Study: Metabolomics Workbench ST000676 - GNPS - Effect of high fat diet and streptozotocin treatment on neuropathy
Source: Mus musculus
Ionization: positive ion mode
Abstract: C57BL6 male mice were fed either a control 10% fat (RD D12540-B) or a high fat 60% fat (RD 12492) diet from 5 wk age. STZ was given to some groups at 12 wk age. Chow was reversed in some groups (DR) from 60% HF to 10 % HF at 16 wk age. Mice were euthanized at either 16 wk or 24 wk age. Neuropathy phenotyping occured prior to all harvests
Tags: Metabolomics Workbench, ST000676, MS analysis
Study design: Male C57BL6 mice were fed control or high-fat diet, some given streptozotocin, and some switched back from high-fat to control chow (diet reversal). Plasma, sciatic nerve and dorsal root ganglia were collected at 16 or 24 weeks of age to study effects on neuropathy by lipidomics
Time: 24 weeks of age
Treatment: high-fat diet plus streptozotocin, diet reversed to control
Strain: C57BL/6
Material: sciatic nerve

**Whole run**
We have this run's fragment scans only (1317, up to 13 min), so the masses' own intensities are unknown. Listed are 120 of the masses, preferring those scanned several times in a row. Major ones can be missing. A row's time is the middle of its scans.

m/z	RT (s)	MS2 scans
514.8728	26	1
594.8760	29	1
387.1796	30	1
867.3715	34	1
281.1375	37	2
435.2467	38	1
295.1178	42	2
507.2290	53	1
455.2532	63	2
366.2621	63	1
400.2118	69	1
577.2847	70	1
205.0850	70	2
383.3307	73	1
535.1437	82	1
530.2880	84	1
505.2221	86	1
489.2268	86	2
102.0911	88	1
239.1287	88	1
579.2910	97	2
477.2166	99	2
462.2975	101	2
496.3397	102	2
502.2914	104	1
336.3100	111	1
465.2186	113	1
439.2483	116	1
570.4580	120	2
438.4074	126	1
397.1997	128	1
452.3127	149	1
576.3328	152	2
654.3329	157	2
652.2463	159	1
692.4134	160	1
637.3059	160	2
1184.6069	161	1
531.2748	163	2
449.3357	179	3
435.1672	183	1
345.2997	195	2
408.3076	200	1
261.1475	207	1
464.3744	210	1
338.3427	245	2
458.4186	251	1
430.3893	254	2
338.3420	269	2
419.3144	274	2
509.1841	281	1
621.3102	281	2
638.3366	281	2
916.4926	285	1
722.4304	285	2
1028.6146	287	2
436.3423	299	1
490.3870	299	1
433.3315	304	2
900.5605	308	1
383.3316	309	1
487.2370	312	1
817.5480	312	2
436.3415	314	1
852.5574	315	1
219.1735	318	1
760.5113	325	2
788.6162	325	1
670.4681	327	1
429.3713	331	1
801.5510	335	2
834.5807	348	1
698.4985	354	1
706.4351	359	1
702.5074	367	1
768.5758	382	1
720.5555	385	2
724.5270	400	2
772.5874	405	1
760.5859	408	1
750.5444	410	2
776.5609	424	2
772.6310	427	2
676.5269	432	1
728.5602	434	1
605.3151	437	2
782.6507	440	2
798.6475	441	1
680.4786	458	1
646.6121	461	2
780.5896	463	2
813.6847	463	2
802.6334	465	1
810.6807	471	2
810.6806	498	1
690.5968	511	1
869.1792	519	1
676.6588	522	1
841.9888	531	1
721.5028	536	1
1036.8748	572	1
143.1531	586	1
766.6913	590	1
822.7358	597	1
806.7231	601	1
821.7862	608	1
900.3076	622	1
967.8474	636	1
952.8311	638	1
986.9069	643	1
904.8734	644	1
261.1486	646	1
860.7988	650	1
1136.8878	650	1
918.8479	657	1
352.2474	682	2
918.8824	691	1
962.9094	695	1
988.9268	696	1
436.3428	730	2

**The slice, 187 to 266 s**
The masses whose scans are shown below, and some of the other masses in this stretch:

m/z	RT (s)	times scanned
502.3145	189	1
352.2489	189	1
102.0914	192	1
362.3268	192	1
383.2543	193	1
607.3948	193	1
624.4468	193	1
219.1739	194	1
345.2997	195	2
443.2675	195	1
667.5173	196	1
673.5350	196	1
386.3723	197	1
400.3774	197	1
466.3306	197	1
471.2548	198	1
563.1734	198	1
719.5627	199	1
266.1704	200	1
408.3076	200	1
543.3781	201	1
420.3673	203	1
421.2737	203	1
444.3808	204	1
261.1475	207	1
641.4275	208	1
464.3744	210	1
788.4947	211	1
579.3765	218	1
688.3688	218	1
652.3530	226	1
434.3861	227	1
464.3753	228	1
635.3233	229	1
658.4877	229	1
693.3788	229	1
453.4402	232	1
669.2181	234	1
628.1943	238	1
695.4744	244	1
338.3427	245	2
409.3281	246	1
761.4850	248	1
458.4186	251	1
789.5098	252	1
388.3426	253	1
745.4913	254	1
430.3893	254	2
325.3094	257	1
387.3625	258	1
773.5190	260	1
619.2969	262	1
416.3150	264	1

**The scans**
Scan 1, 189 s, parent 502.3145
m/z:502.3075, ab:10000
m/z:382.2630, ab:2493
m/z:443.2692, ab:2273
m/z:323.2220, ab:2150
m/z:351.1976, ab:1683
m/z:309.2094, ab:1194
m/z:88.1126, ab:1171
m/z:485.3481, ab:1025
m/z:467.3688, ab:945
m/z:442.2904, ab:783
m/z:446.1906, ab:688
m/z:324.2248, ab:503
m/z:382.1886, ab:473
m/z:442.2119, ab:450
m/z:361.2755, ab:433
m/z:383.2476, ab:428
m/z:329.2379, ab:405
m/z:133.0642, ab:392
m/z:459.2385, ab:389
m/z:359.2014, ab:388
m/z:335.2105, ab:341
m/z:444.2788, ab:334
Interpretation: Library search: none. No formula scored well. Neutral losses: C2H4O2 to 442.2904. Small ions: 88.1126 C5H14N+.

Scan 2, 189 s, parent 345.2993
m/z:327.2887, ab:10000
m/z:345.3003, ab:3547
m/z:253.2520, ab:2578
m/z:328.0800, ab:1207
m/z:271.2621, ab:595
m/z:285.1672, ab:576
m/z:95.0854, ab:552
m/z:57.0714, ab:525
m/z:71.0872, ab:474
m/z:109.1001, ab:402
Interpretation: A weak lead: MG 17:0, C20H40O4, [M+H]+. Confidence 0.62.
Assigned peaks: 95.0854 C7H11+; 109.1001 C8H13+; 253.2520 C17H33O+ loss of C3H8O3; 271.2621 C17H35O2+ loss of C3H6O2; 327.2887 C20H39O3+ loss of H2O; 345.3003 precursor

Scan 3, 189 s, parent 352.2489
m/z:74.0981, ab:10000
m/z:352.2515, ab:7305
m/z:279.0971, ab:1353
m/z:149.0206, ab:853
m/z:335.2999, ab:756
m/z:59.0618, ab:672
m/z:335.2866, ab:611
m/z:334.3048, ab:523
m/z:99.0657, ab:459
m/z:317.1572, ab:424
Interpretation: The ion is C20H34NO4+. This scan alone may not settle the call.

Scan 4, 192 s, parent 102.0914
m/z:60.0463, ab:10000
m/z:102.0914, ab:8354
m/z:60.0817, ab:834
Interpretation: Best ion formula, uncertain: C5H12NO+.

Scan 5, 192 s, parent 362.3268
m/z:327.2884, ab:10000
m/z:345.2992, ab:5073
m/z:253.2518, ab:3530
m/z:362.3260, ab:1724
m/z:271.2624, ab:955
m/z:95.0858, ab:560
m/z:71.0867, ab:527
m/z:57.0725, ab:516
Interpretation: Appears at about the same time as scan 2, and together they fit one molecule, C20H40O4, as [M+H]+ there and [M+NH4]+ here. Likely the lipid MG 17:0 (C20H40O4, [M+NH4]+). Confidence 0.83.
Assigned peaks: 95.0858 C7H11+; 253.2518 C17H33O+; 271.2624 C17H35O2+ loss of C3H9NO2; 327.2884 C20H39O3+ loss of H2O + NH3; 345.2992 C20H41O4+ loss of NH3; 362.3260 precursor

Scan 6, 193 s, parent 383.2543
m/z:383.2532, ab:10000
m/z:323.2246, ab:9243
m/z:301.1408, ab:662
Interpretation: Elutes with scan 2, and together they fit one molecule, C20H40O4, as [M+H]+ there and [M+K]+ here. The ion is then C20H40KO4+.

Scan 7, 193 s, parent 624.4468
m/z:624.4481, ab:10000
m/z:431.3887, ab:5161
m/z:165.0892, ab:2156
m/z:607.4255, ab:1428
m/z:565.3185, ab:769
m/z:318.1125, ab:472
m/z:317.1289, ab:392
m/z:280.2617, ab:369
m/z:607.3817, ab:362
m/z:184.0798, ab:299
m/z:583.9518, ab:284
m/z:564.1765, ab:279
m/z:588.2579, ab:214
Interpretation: C35H62NO8+; most likely C35H58O8 as [M+NH4]+. No structure assigned. Confidence 0.93. Class: Prenol lipids. This scan alone may not settle the call.
Assigned peaks: 280.2617 C18H34NO+; 431.3887 C29H51O2+; 624.4481 precursor
Structure candidates for C35H58O8 [M+NH4]+, most likely first: 0.19 Cc1c(C)c2c(c(C)c1OC1OC(C(=O)O)C(O)C(O)C1O)CCC(C)(CCCC(C)CCCC(C)CCCC(C)C)O2 (in silico); 0.81 not listed

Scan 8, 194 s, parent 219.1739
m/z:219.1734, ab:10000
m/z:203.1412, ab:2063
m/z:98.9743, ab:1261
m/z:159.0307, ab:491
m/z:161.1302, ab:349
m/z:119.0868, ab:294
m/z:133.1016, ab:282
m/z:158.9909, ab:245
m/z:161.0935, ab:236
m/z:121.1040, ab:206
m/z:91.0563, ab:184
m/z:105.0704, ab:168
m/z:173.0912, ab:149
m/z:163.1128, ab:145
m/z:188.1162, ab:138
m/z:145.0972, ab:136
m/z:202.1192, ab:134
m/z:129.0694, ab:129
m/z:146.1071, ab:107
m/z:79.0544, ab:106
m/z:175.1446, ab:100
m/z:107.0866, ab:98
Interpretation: The ion is C15H23O+. This scan alone may not settle the call.

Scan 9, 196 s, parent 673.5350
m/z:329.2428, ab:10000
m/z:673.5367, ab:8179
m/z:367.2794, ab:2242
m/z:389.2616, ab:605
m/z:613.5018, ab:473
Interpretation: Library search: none. Candidate ion formulas, none certain: C37H73N2O8+, score 0.24.

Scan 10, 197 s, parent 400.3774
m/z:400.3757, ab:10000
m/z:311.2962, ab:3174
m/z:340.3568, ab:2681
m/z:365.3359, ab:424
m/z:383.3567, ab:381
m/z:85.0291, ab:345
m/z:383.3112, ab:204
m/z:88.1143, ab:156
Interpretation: Best ion formula, uncertain: C24H50NO3+. This scan alone may not settle the call.

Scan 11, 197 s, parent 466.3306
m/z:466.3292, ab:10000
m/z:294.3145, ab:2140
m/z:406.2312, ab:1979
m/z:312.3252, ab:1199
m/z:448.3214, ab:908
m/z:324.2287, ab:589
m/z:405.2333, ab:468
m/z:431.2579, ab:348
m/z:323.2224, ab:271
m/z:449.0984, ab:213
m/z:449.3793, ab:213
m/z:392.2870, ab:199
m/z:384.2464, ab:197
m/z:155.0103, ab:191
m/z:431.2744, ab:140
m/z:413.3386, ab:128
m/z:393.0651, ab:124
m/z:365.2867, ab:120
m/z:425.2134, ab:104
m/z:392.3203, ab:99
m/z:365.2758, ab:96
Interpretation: A weak lead: LPE O-18:1, C23H48NO6P, [M+H]+. Confidence 0.56.
Assigned peaks: 155.0103 C3H8O5P+; 294.3145 C20H40N+; 312.3252 C20H42NO+; 324.2287 C15H35NO4P+; 466.3292 precursor

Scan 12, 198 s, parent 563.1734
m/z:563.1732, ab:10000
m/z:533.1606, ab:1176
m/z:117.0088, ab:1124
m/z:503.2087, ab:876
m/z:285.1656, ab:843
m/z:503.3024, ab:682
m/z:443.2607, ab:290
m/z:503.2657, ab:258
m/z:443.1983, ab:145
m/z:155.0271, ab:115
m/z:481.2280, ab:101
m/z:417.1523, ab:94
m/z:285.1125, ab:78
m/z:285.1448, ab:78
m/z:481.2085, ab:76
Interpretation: Best ion formula, uncertain: C25H32NaO13+.

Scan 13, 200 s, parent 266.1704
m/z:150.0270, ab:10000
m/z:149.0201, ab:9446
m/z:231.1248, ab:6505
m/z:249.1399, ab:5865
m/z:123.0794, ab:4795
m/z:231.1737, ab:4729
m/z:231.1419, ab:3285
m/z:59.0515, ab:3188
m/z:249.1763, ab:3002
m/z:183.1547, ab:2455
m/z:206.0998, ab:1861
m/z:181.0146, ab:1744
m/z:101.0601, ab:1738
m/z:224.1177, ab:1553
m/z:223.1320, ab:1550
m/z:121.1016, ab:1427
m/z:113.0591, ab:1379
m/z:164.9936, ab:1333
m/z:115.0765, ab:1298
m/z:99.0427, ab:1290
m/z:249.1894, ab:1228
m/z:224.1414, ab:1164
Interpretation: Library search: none. No formula scored well. Small ions: 121.1016 C9H13+, 101.0601 C5H9O2+.

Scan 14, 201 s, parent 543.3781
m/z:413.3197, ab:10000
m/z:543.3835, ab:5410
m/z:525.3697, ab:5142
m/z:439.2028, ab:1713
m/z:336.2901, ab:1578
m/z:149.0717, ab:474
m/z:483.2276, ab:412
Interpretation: Best ion formula, uncertain: C29H55N2O5S+. Confidence 0.61.
Assigned peaks: 336.2901 C21H38NO2+; 413.3197 C23H45N2O2S+; 525.3697 C29H53N2O4S+ loss of H2O; 543.3835 precursor
Structure candidates for C29H54N2O5S [M+H]+, most likely first: 0.15 CCCCCCCCC=CCCCCCCCC(=O)SCCNC(=O)CCNC(=O)C(O)C(C)(C)CO (in silico); 0.85 not listed

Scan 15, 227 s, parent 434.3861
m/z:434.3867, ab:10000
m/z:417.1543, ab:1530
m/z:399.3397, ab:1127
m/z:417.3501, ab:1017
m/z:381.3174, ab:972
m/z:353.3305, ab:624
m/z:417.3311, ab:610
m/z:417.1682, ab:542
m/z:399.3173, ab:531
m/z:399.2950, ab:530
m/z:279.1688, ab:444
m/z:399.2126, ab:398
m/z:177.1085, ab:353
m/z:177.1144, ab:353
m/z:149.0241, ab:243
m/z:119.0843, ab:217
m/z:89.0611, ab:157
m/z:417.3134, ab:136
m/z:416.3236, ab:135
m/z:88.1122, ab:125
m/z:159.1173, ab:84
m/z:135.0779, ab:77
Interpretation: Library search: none. No formula scored well. Small ions: 159.1173 C12H15+, 119.0843 C9H11+, 88.1122 C5H14N+.

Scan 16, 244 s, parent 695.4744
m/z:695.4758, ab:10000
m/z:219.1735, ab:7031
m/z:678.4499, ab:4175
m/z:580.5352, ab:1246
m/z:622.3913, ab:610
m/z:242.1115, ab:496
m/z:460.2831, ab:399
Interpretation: Best ion formula, uncertain: C40H63N4O6+. Confidence 0.67.
Assigned peaks: 219.1735 C15H23O+; 460.2831 C30H38NO3+; 678.4499 C40H60N3O6+ loss of NH3; 695.4758 precursor

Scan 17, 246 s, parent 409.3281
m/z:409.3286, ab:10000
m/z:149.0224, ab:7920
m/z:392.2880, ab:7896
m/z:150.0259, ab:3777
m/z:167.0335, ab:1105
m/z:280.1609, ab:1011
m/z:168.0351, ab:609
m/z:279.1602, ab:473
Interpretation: Best ion formula, uncertain: C23H46NaO4+. This ion alone may not settle the call.

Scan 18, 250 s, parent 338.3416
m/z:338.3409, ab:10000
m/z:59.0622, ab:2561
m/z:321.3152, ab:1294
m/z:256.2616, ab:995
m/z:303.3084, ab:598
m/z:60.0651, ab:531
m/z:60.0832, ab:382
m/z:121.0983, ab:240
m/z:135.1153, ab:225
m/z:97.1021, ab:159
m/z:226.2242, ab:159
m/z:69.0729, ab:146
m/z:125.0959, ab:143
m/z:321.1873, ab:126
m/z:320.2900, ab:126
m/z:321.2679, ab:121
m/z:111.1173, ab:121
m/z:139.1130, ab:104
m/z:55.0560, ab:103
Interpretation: The ion is C22H44NO+. This scan alone may not settle the call.

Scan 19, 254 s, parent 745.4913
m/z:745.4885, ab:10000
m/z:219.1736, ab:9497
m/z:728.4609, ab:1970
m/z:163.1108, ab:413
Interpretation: Tentatively CC(C)(C)c1cc(Cn2c(=O)n(Cc3cc(C(C)(C)C)c(O)c(C(C)(C)C)c3)c(=O)n(Cc3cc(C(C)(C)C)c(O)c(C(C)(C)C)c3)c2=O)ccc1O (C44H61N3O6, [M+NH4]+). Confidence 0.67. Class: Benzene and substituted derivatives.
Assigned peaks: 163.1108 C11H15O+; 219.1736 C15H23O+; 728.4609 C44H62N3O6+ loss of NH3; 745.4885 precursor
Structure candidates for C44H61N3O6 [M+NH4]+, most likely first: 0.67 CC(C)(C)c1cc(Cn2c(=O)n(Cc3cc(C(C)(C)C)c(O)c(C(C)(C)C)c3)c(=O)n(Cc3cc(C(C)(C)C)c(O)c(C(C)(C)C)c3)c2=O)ccc1O; 0.33 not listed

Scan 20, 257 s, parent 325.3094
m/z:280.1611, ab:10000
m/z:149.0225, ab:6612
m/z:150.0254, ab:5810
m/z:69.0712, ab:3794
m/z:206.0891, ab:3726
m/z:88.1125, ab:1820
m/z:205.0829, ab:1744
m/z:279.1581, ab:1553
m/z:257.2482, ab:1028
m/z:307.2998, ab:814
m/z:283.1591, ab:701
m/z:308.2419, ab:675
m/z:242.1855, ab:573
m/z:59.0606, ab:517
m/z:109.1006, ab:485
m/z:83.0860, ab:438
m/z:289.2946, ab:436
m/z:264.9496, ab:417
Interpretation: Best ion formula, uncertain: C21H41O2+. This scan alone may not settle the call.

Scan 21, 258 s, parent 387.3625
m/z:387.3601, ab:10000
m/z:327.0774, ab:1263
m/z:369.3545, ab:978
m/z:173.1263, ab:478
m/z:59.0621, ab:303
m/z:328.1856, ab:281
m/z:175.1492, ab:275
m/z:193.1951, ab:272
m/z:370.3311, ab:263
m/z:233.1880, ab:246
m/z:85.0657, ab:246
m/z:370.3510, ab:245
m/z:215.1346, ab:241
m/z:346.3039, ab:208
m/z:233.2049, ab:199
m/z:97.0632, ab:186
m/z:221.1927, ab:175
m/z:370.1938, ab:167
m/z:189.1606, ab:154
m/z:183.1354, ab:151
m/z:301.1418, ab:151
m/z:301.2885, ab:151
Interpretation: The ion is C27H47O+. This scan alone may not settle the call.

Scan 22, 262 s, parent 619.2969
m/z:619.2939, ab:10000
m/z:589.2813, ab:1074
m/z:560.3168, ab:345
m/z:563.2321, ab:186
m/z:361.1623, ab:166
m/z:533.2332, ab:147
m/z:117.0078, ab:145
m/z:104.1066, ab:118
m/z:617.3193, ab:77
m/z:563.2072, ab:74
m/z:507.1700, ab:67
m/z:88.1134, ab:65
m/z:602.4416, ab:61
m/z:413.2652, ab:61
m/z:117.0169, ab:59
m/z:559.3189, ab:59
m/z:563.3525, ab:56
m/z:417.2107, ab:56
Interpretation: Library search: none. No formula scored well. Neutral losses: C4H8 to 563.2321. Small ions: 104.1066 C5H14NO+.

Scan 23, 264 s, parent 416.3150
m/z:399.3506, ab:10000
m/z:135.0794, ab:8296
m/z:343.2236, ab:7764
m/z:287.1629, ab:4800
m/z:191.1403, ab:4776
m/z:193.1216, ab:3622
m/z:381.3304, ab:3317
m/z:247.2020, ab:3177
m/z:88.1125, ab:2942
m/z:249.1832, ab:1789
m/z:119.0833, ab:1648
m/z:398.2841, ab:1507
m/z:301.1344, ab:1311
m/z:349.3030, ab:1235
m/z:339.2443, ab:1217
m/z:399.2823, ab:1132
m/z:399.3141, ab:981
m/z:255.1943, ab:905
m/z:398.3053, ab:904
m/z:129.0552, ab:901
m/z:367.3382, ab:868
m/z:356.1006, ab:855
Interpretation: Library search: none. No formula scored well. Small ions: 129.0552 C6H9O3+, 88.1125 C5H14N+.

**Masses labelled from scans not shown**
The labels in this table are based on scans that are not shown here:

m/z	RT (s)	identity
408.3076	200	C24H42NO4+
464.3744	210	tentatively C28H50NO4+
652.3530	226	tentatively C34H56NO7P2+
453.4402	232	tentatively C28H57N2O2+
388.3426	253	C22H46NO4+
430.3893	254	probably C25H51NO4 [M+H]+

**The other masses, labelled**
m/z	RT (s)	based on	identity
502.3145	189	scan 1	unlabelled
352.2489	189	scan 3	probably C20H34NO4+
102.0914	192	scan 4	tentatively C5H12NO+
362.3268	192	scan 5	likely MG 17:0, C20H40O4 [M+NH4]+
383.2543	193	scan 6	tentatively C20H40KO4+
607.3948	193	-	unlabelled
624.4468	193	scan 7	probably C35H58O8 [M+NH4]+
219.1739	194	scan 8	probably C15H23O+
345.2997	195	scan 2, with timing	probably [M+H]+ of the molecule that gives 362.3268 (likely MG 17:0)
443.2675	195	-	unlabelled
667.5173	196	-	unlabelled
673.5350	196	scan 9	unlabelled
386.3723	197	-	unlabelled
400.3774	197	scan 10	tentatively C24H50NO3+
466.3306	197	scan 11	tentatively LPE O-18:1, C23H48NO6P [M+H]+
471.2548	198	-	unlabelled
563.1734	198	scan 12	tentatively C25H32NaO13+
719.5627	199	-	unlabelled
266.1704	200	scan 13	unlabelled
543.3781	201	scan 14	tentatively C29H55N2O5S+
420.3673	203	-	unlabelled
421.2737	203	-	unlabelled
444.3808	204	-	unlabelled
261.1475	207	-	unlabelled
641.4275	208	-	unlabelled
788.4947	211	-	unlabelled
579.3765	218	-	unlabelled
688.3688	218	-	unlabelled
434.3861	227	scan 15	unlabelled
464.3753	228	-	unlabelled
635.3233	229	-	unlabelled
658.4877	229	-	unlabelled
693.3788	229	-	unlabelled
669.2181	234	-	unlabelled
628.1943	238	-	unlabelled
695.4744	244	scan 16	tentatively C40H63N4O6+
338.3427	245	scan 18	probably C22H44NO+
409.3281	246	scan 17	tentatively C23H46NaO4+
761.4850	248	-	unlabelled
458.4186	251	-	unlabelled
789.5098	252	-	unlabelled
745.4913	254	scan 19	tentatively CC(C)(C)c1cc(Cn2c(=O)n(Cc3cc(C(C)(C)C)c(O)c(C(C)(C)C)c3)c(=O)n(Cc3cc(C(C)(C)C)c(O)c(C(C)(C)C)c3)c2=O)ccc1O, C44H61N3O6 [M+NH4]+, usually a lab contaminant
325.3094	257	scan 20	tentatively C21H41O2+
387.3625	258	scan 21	probably C27H47O+
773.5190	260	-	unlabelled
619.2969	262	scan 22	unlabelled
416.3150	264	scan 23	unlabelled

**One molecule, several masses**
- At 192 s, 2 masses probably come from one molecule, likely MG 17:0 (C20H40O4): 362.3268 [M+NH4]+ and 345.2997 [M+H]+.